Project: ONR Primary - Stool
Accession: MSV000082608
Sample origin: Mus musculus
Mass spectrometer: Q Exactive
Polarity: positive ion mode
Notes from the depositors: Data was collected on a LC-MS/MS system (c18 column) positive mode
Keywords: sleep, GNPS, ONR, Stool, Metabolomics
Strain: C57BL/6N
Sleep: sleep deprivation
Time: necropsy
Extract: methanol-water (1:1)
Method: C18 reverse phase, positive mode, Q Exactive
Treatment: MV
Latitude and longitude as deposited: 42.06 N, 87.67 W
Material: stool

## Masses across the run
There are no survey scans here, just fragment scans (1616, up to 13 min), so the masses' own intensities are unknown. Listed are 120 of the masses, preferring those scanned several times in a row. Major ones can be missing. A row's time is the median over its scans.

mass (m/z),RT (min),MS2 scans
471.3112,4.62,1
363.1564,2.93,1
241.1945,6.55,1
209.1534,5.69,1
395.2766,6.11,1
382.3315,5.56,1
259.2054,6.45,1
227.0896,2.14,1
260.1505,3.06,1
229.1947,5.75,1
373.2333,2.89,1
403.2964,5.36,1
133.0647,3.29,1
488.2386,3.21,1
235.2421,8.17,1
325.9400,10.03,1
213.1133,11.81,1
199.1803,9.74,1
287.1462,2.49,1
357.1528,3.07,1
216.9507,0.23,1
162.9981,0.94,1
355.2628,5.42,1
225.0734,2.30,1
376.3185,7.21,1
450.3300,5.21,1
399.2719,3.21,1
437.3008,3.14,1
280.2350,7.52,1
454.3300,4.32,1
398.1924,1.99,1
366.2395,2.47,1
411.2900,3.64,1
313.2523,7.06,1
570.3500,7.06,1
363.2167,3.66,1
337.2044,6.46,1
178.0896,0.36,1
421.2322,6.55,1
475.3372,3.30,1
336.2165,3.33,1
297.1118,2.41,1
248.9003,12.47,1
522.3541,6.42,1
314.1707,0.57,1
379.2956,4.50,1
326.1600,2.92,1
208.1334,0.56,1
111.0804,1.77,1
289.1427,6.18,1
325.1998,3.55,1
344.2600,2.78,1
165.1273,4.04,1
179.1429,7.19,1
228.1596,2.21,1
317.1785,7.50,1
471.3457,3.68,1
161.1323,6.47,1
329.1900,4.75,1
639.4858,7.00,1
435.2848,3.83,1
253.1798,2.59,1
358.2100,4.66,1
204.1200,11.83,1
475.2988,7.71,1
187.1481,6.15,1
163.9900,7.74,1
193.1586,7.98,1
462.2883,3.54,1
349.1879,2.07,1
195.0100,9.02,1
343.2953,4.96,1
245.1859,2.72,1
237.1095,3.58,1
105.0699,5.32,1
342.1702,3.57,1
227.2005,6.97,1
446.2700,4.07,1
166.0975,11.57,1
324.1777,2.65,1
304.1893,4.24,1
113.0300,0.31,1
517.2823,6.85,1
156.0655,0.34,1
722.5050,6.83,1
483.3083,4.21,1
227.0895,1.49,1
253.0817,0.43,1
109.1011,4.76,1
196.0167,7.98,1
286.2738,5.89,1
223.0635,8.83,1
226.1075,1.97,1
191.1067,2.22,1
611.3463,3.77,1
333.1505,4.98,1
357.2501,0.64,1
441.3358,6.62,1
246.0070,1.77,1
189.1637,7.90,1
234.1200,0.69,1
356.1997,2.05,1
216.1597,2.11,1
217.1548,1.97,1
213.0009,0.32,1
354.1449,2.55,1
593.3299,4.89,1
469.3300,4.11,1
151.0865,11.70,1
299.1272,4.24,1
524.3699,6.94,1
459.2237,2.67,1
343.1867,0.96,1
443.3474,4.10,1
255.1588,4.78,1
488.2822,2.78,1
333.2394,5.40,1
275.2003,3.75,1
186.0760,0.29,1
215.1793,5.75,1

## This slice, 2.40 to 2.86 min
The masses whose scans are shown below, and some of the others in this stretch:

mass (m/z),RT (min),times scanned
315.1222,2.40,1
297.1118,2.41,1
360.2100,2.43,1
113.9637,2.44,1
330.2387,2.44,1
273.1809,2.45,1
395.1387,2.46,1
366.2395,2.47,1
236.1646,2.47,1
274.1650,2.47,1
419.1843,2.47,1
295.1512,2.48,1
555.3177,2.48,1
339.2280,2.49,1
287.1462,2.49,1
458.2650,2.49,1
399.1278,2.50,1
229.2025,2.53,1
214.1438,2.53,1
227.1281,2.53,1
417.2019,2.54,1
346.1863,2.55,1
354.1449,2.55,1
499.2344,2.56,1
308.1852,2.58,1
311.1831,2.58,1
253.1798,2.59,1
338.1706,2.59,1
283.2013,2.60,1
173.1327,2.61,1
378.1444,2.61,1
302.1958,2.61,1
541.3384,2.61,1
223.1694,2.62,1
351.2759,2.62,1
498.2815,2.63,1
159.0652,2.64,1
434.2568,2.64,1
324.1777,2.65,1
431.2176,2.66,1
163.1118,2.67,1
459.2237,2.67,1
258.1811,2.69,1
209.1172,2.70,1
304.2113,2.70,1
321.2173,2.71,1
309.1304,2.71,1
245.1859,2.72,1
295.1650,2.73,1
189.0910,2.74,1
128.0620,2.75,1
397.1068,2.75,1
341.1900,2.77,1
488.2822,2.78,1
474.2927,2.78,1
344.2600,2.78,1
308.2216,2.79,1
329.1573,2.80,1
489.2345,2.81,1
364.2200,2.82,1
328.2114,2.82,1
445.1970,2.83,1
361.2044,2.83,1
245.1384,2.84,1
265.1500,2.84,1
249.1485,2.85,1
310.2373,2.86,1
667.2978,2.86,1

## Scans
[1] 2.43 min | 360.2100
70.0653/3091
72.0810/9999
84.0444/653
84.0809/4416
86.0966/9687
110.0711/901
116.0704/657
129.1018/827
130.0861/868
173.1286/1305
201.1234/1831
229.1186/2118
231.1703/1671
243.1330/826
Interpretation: Low-mass fragments fit 173.1286 C8H17N2O2+, 130.0861 C6H12NO2+, 116.0704 C5H10NO2+, 110.0711 C5H8N3+, 86.0966 C5H12N+, 84.0809 C5H10N+, 84.0444 C4H6NO+, 72.0810 C4H10N+, 70.0653 C4H8N+. No confident formula. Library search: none.

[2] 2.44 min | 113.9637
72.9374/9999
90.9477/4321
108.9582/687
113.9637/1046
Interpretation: Likely iron adduct ion: FeC2H4NO+. Confidence 0.97.

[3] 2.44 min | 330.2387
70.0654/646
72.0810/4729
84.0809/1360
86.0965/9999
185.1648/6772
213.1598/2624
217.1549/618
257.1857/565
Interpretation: C16H32N3O4+; most likely C16H31N3O4 as [M+H]+. No structure assigned. Confidence 0.99.
Fragment ions:
m/z 257.1857 C13H25N2O3+ (loss of C3H7NO)
m/z 217.1549 C10H21N2O3+ (loss of C6H11NO)
m/z 213.1598 C11H21N2O2+ (loss of C5H11NO2)
m/z 185.1648 C10H21N2O+ (loss of C6H11NO3)
m/z 86.0965 C5H12N+
m/z 84.0809 C5H10N+
m/z 72.0810 C4H10N+
m/z 70.0654 C4H8N+
Possible structures for C16H31N3O4 [M+H]+ (probability):
Leu-Val-Val, CC(C)CC(N)C(=O)NC(C(=O)NC(C(=O)O)C(C)C)C(C)C, p=11%
Ile-Val-Val, CCC(C)C(N)C(=O)NC(C(=O)NC(C(=O)O)C(C)C)C(C)C, p=5%
Val-Ile-Val, CCC(C)C(NC(=O)C(N)C(C)C)C(=O)NC(C(=O)O)C(C)C, p=5%
Val-Leu-Val, CC(C)CC(NC(=O)C(N)C(C)C)C(=O)NC(C(=O)O)C(C)C, p=3%
other, p=76%

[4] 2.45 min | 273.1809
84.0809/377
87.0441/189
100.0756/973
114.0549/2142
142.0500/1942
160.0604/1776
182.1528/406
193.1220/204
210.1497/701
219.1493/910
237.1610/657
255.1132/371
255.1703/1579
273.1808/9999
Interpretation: Ion formula probably C13H25N2O4+. Confidence 0.85.
Fragment ions:
m/z 273.1808 C13H25N2O4+ (precursor)
m/z 255.1703 C13H23N2O3+ (loss of H2O)
m/z 219.1493 C13H19N2O+ (loss of 3 H2O)
m/z 210.1497 C12H20NO2+ (loss of CH5NO2)
m/z 193.1220 C12H17O2+
m/z 160.0604 C6H10NO4+ (loss of C7H15N)
m/z 142.0500 C6H8NO3+ (loss of C7H17NO)
m/z 114.0549 C5H8NO2+ (loss of C8H17NO2)
m/z 100.0756 C5H10NO+ (loss of C8H15NO3)
m/z 87.0441 C4H7O2+ (loss of C9H18N2O2)
m/z 84.0809 C5H10N+ (loss of C8H15NO4)

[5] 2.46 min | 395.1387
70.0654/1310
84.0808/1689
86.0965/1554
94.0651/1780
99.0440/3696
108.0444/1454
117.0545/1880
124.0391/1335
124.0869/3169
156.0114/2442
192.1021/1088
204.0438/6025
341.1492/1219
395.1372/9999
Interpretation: C17H23N4O5S+; most likely C17H22N4O5S as [M+H]+. No structure assigned. Confidence 0.87. Class: Benzene and substituted derivatives. A better scan would help confirm this.
Fragment ions:
m/z 395.1372 C17H23N4O5S+ (precursor)
m/z 192.1021 C11H14NO2+
m/z 156.0114 C6H6NO2S+
m/z 124.0869 C6H10N3+
m/z 124.0391 C6H6NO2+
m/z 117.0545 C5H9O3+
m/z 108.0444 C6H6NO+
m/z 99.0440 C5H7O2+
m/z 94.0651 C6H8N+
m/z 86.0965 C5H12N+
m/z 84.0808 C5H10N+
m/z 70.0654 C4H8N+

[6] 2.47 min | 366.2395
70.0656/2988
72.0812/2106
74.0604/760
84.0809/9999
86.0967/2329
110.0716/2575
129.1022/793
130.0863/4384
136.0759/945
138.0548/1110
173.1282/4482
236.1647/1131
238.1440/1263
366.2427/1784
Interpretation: Low-mass fragments fit 138.0548 C7H8NO2+, 136.0759 C8H10NO+, 130.0863 C6H12NO2+, 129.1022 C6H13N2O+, 86.0967 C5H12N+, 84.0809 C5H10N+, 74.0604 C3H8NO+, 72.0812 C4H10N+, 70.0656 C4H8N+. Tentative formulas, best first: C19H32N3O4+ 0.09. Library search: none.

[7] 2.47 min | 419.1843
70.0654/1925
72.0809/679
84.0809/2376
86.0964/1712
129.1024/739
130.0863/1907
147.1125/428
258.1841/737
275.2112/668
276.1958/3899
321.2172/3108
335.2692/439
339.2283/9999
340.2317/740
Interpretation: Neutral losses: SO3 to 339.2283. Tentative formulas, best first: C18H31N2O7S+ 0.58. If C18H31N2O7S+: assigned product ions: 339.2283 C18H31N2O4+, 321.2172 C18H29N2O3+, 276.1958 C17H26NO2+, 275.2112 C17H27N2O+, 147.1125 C6H15N2O2+, 130.0863 C6H12NO2+, 129.1024 C6H13N2O+, 86.0964 C5H12N+, 84.0809 C5H10N+, 72.0809 C4H10N+, 70.0654 C4H8N+. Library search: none.

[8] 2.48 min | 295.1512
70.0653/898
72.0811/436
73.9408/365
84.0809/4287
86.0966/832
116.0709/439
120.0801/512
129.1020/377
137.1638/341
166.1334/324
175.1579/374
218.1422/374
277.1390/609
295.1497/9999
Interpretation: Tentative formulas, best first: C12H19N6O3+ 0.87. Top candidate: [M+H]+ of C12H18N6O3. If C12H19N6O3+: fragment formulas: 166.1334 C9H16N3+, 129.1020 C6H13N2O+, 120.0801 C8H10N+, 116.0709 C5H10NO2+, 86.0966 C5H12N+, 84.0809 C5H10N+, 72.0811 C4H10N+, 70.0653 C4H8N+. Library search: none.

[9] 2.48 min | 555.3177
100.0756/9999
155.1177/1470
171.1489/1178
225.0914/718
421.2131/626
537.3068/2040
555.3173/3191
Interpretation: Ion formula probably C30H43N4O6+. A better scan would help confirm this. Confidence 0.69.
Fragment ions:
m/z 555.3173 C30H43N4O6+ (precursor)
m/z 537.3068 C30H41N4O5+ (loss of H2O)
m/z 421.2131 C25H29N2O4+ (loss of C5H14N2O2)
m/z 225.0914 C15H13O2+
m/z 171.1489 C9H19N2O+
m/z 155.1177 C8H15N2O+
m/z 100.0756 C5H10NO+

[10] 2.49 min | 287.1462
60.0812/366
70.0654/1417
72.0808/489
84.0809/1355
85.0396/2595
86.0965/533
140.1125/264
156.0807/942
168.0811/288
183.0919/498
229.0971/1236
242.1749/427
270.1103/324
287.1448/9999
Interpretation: Low-mass fragments fit 86.0965 C5H12N+, 85.0396 C3H5N2O+, 84.0809 C5H10N+, 72.0808 C4H10N+, 70.0654 C4H8N+, 60.0812 C3H10N+. Tentative formulas, best first: C10H19N6O4+ 0.09. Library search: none.

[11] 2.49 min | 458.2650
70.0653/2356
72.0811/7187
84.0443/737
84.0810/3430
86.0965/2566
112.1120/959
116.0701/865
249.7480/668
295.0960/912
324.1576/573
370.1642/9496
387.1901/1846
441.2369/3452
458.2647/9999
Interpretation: C25H36N3O5+; most likely C25H35N3O5 as [M+H]+. No structure assigned. A better scan would help confirm this. Confidence 0.74.
Fragment ions:
m/z 458.2647 C25H36N3O5+ (precursor)
m/z 441.2369 C25H33N2O5+ (loss of NH3)
m/z 387.1901 C21H27N2O5+ (loss of C4H9N)
m/z 370.1642 C21H24NO5+ (loss of C4H12N2)
m/z 116.0701 C5H10NO2+
m/z 112.1120 C7H14N+
m/z 86.0965 C5H12N+
m/z 84.0810 C5H10N+
m/z 84.0443 C4H6NO+
m/z 72.0811 C4H10N+
m/z 70.0653 C4H8N+

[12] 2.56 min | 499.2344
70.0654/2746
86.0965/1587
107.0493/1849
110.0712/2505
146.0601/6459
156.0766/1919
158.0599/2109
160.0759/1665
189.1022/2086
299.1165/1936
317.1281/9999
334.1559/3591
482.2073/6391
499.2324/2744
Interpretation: Neutral losses: NH3 to 482.2073. Low-mass fragments fit 156.0766 C6H10N3O2+, 110.0712 C5H8N3+, 107.0493 C7H7O+, 86.0965 C5H12N+, 70.0654 C4H8N+. Tentative formulas, best first: C29H31N4O4+ 0.42; C24H36N4NaO4S+ 0.10. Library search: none.

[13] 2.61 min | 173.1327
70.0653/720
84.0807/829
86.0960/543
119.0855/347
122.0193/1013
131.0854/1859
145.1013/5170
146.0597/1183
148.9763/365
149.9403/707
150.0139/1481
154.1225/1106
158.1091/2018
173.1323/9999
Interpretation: Neutral losses: C2H4 to 145.1013, C3H6 to 131.0854. Low-mass fragments fit 145.1013 C11H13+, 131.0854 C10H11+, 119.0855 C9H11+. No confident formula. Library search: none.

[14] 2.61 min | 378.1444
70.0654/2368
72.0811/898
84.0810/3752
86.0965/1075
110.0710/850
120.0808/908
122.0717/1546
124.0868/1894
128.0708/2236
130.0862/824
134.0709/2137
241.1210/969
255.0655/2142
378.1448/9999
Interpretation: Tentative formulas, best first: C21H20N3O4+ 0.82. Top candidate: [M+H]+ of C21H19N3O4. If C21H20N3O4+: fragments: 255.0655 C15H11O4+, 134.0709 C7H8N3+, 130.0862 C6H12NO2+, 128.0708 C6H10NO2+, 124.0868 C6H10N3+, 122.0717 C6H8N3+, 120.0808 C8H10N+, 110.0710 C5H8N3+, 86.0965 C5H12N+, 84.0810 C5H10N+, 72.0811 C4H10N+, 70.0654 C4H8N+. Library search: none.

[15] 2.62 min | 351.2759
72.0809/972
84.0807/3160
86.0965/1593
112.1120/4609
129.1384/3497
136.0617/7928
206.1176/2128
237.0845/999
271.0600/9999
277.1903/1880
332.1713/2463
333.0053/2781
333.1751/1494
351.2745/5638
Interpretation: Ion formula probably C19H35N4O2+. A better scan would help confirm this.

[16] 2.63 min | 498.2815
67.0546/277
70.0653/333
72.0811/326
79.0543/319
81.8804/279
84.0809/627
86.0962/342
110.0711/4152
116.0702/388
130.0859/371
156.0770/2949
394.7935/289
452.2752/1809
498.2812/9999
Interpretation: Ion formula probably C24H40N3O8+. A better scan would help confirm this. Confidence 0.66.
Fragment ions:
m/z 498.2812 C24H40N3O8+ (precursor)
m/z 452.2752 C23H38N3O6+ (loss of CH2O2)
m/z 156.0770 C6H10N3O2+
m/z 130.0859 C6H12NO2+
m/z 116.0702 C5H10NO2+
m/z 110.0711 C5H8N3+
m/z 86.0962 C5H12N+
m/z 84.0809 C5H10N+
m/z 79.0543 C6H7+
m/z 72.0811 C4H10N+
m/z 70.0653 C4H8N+
m/z 67.0546 C5H7+

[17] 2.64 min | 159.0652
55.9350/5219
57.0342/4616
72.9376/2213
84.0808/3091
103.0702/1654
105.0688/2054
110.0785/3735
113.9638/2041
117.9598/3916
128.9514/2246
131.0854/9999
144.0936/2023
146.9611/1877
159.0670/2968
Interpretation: Low-mass fragments fit 57.0342 C3H5O+. No confident formula. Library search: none.

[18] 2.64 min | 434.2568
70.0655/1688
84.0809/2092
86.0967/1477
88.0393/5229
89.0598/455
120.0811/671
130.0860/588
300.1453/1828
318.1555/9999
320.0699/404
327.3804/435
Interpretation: Low-mass fragments fit 130.0860 C6H12NO2+, 120.0811 C8H10N+, 88.0393 C3H6NO2+, 86.0967 C5H12N+, 84.0809 C5H10N+, 70.0655 C4H8N+. No confident formula. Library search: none.

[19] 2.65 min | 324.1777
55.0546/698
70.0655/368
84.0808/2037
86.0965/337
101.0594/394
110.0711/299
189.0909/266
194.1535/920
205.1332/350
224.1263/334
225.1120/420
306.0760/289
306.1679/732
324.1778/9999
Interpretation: Ion formula probably C15H27NNaO5+. A better scan would help confirm this. Confidence 0.78.
Fragment ions:
m/z 324.1778 C15H27NNaO5+ (precursor)
m/z 306.1679 C15H25NNaO4+ (loss of H2O)
m/z 225.1120 C12H17O4+
m/z 224.1263 C10H19NNaO3+ (loss of C5H8O2)
m/z 194.1535 C12H20NO+ (loss of C3H7NaO4)
m/z 189.0909 C12H13O2+
m/z 101.0594 C5H9O2+
m/z 86.0965 C5H12N+
m/z 84.0808 C5H10N+
m/z 70.0655 C4H8N+
m/z 55.0546 C4H7+

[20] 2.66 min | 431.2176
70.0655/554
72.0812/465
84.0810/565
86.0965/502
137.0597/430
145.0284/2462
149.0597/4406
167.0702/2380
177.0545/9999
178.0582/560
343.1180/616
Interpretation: Tentative formulas, best first: C23H31N2O6+ 0.76. If C23H31N2O6+: assigned product ions: 343.1180 C19H19O6+, 177.0545 C10H9O3+, 167.0702 C9H11O3+, 149.0597 C9H9O2+, 145.0284 C9H5O2+, 137.0597 C8H9O2+, 86.0965 C5H12N+, 84.0810 C5H10N+, 72.0812 C4H10N+, 70.0655 C4H8N+. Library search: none.

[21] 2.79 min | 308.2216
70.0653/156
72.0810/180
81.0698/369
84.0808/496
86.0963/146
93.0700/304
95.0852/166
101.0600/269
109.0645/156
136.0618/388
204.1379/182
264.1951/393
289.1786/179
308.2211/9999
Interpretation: Ion formula probably C18H30NO3+. Confidence 0.67.
Fragment ions:
m/z 308.2211 C18H30NO3+ (precursor)
m/z 264.1951 C16H26NO2+ (loss of C2H4O)
m/z 204.1379 C13H18NO+ (loss of C5H12O2)
m/z 109.0645 C7H9O+ (loss of C11H21NO2)
m/z 101.0600 C5H9O2+
m/z 95.0852 C7H11+
m/z 93.0700 C7H9+
m/z 86.0963 C5H12N+
m/z 84.0808 C5H10N+
m/z 81.0698 C6H9+
m/z 72.0810 C4H10N+
m/z 70.0653 C4H8N+

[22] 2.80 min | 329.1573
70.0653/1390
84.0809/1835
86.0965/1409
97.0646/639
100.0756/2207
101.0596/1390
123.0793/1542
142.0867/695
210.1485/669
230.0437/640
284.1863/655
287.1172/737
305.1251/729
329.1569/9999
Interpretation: Low-mass fragments fit 142.0867 C7H12NO2+, 101.0596 C5H9O2+, 100.0756 C5H10NO+, 97.0646 C6H9O+, 86.0965 C5H12N+, 84.0809 C5H10N+, 70.0653 C4H8N+. No confident formula. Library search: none.

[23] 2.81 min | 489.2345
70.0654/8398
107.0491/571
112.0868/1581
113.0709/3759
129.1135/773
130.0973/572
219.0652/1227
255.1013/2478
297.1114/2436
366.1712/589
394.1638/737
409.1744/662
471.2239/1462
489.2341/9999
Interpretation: Neutral losses: H2O to 471.2239. Low-mass fragments fit 130.0973 C5H12N3O+, 129.1135 C5H13N4+, 113.0709 C5H9N2O+, 112.0868 C5H10N3+, 107.0491 C7H7O+, 70.0654 C4H8N+. Tentative formulas, best first: C24H33N4O7+ 0.31. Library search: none.

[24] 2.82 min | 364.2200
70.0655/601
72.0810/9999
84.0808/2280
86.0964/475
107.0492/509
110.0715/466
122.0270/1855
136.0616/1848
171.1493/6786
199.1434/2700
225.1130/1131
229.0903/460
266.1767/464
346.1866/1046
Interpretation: Tentatively Ile-Pro-Leu, CCC(C)C(N)C(=O)N1CCCC1C(=O)NC(CC(C)C)C(=O)O or a related isomer (C17H31N3O4, [M+Na]+). Confidence 0.51. Class: Carboxylic acids and derivatives. This ion alone may not settle the call.
Fragment ions:
m/z 225.1130 C12H17O4+ (loss of C5H14N3Na)
m/z 199.1434 C10H19N2O2+ (loss of C7H12NNaO2)
m/z 171.1493 C9H19N2O+ (loss of C8H12NNaO3)
m/z 110.0715 C5H8N3+
m/z 107.0492 C7H7O+
m/z 86.0964 C5H12N+
m/z 84.0808 C5H10N+
m/z 72.0810 C4H10N+
m/z 70.0655 C4H8N+

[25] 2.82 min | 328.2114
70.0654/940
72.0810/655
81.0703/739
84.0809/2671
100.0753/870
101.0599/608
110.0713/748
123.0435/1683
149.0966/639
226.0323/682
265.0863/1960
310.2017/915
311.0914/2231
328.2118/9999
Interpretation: Ion formula probably C17H30NO5+. A better scan would help confirm this. Confidence 0.83.
Fragment ions:
m/z 328.2118 C17H30NO5+ (precursor)
m/z 310.2017 C17H28NO4+ (loss of H2O)
m/z 149.0966 C10H13O+ (loss of C7H17NO4)
m/z 123.0435 C7H7O2+
m/z 101.0599 C5H9O2+
m/z 100.0753 C5H10NO+
m/z 84.0809 C5H10N+
m/z 81.0703 C6H9+
m/z 72.0810 C4H10N+
m/z 70.0654 C4H8N+

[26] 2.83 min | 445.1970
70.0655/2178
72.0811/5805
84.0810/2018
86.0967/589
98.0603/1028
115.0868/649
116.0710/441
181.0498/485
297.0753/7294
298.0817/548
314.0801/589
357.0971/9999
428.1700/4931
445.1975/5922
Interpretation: Neutral losses: NH3 to 428.1700. Tentative formulas, best first: C23H29N2O7+ 0.86; C18H34N2NaO7S+ 0.10. If C23H29N2O7+: fragment formulas: 428.1700 C23H26NO7+, 357.0971 C19H17O7+, 314.0801 C20H12NO3+, 297.0753 C17H13O5+, 181.0498 C9H9O4+, 116.0710 C5H10NO2+, 115.0868 C5H11N2O+, 98.0603 C5H8NO+, 86.0967 C5H12N+, 84.0810 C5H10N+, 72.0811 C4H10N+, 70.0655 C4H8N+. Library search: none.

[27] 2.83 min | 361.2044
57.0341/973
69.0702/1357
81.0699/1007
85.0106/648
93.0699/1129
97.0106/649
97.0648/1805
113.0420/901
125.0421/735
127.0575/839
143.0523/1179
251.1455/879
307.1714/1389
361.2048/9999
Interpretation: Low-mass fragments fit 97.0648 C6H9O+, 93.0699 C7H9+, 81.0699 C6H9+, 69.0702 C5H9+, 57.0341 C3H5O+. No confident formula. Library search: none.

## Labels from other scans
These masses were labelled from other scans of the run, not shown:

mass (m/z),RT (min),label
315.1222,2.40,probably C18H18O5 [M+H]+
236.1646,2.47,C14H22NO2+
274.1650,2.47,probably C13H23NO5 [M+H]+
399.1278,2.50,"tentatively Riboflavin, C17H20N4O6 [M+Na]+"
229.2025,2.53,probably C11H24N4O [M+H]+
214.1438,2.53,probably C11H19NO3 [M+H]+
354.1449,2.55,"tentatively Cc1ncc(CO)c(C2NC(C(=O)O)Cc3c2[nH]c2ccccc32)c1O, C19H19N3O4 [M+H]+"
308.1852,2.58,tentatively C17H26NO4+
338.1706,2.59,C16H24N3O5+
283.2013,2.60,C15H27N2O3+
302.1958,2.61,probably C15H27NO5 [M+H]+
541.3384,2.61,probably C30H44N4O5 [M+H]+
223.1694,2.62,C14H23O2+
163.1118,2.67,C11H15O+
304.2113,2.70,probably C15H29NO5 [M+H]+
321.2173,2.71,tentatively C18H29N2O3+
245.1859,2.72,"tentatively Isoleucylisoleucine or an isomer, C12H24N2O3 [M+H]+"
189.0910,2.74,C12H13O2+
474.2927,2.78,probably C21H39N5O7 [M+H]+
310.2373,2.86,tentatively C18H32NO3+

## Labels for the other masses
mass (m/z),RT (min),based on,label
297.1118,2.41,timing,probably [M+H-H2O]+ of the molecule that gives 315.1222 (C18H18O5)
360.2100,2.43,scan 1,unlabelled
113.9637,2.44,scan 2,probably an iron adduct ion
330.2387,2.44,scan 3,probably C16H31N3O4 [M+H]+
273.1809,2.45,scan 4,tentatively C13H25N2O4+
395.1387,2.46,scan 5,probably C17H22N4O5S [M+H]+
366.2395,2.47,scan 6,unlabelled
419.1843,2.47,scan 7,unlabelled
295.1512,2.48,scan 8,unlabelled
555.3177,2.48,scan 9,tentatively C30H43N4O6+
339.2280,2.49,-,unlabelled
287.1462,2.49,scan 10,unlabelled
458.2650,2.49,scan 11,probably C25H35N3O5 [M+H]+
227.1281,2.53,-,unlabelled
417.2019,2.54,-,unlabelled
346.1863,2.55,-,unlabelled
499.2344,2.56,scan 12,unlabelled
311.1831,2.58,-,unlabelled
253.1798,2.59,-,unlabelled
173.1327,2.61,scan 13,unlabelled
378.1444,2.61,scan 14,unlabelled
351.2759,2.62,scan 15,tentatively C19H35N4O2+
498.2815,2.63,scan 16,tentatively C24H40N3O8+
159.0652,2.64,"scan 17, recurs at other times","unlabelled (perhaps background, or a peak's tail)"
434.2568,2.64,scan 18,unlabelled
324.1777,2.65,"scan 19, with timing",probably [M+Na]+ of the molecule that gives 302.1958 (C15H27NO5)
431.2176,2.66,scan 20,unlabelled
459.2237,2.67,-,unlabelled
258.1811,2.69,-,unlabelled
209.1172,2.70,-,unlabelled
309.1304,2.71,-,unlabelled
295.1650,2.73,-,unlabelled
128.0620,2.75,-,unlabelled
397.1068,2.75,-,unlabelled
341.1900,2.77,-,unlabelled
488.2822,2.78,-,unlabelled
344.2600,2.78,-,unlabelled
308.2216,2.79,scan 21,tentatively C18H30NO3+
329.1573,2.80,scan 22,unlabelled
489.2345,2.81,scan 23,unlabelled
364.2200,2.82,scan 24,"tentatively Ile-Pro-Leu or an isomer, C17H31N3O4 [M+Na]+"
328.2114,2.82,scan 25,tentatively C17H30NO5+
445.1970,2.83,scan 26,unlabelled
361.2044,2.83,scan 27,unlabelled
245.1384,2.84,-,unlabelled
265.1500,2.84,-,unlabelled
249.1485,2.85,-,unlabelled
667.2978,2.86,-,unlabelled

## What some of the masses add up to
- At 2.40 min, 2 masses probably come from one molecule, C18H18O5: 315.1222 [M+H]+ and 297.1118 [M+H-H2O]+.
- At 2.61 min, 2 masses probably come from one molecule, C15H27NO5: 302.1958 [M+H]+ and 324.1777 [M+Na]+.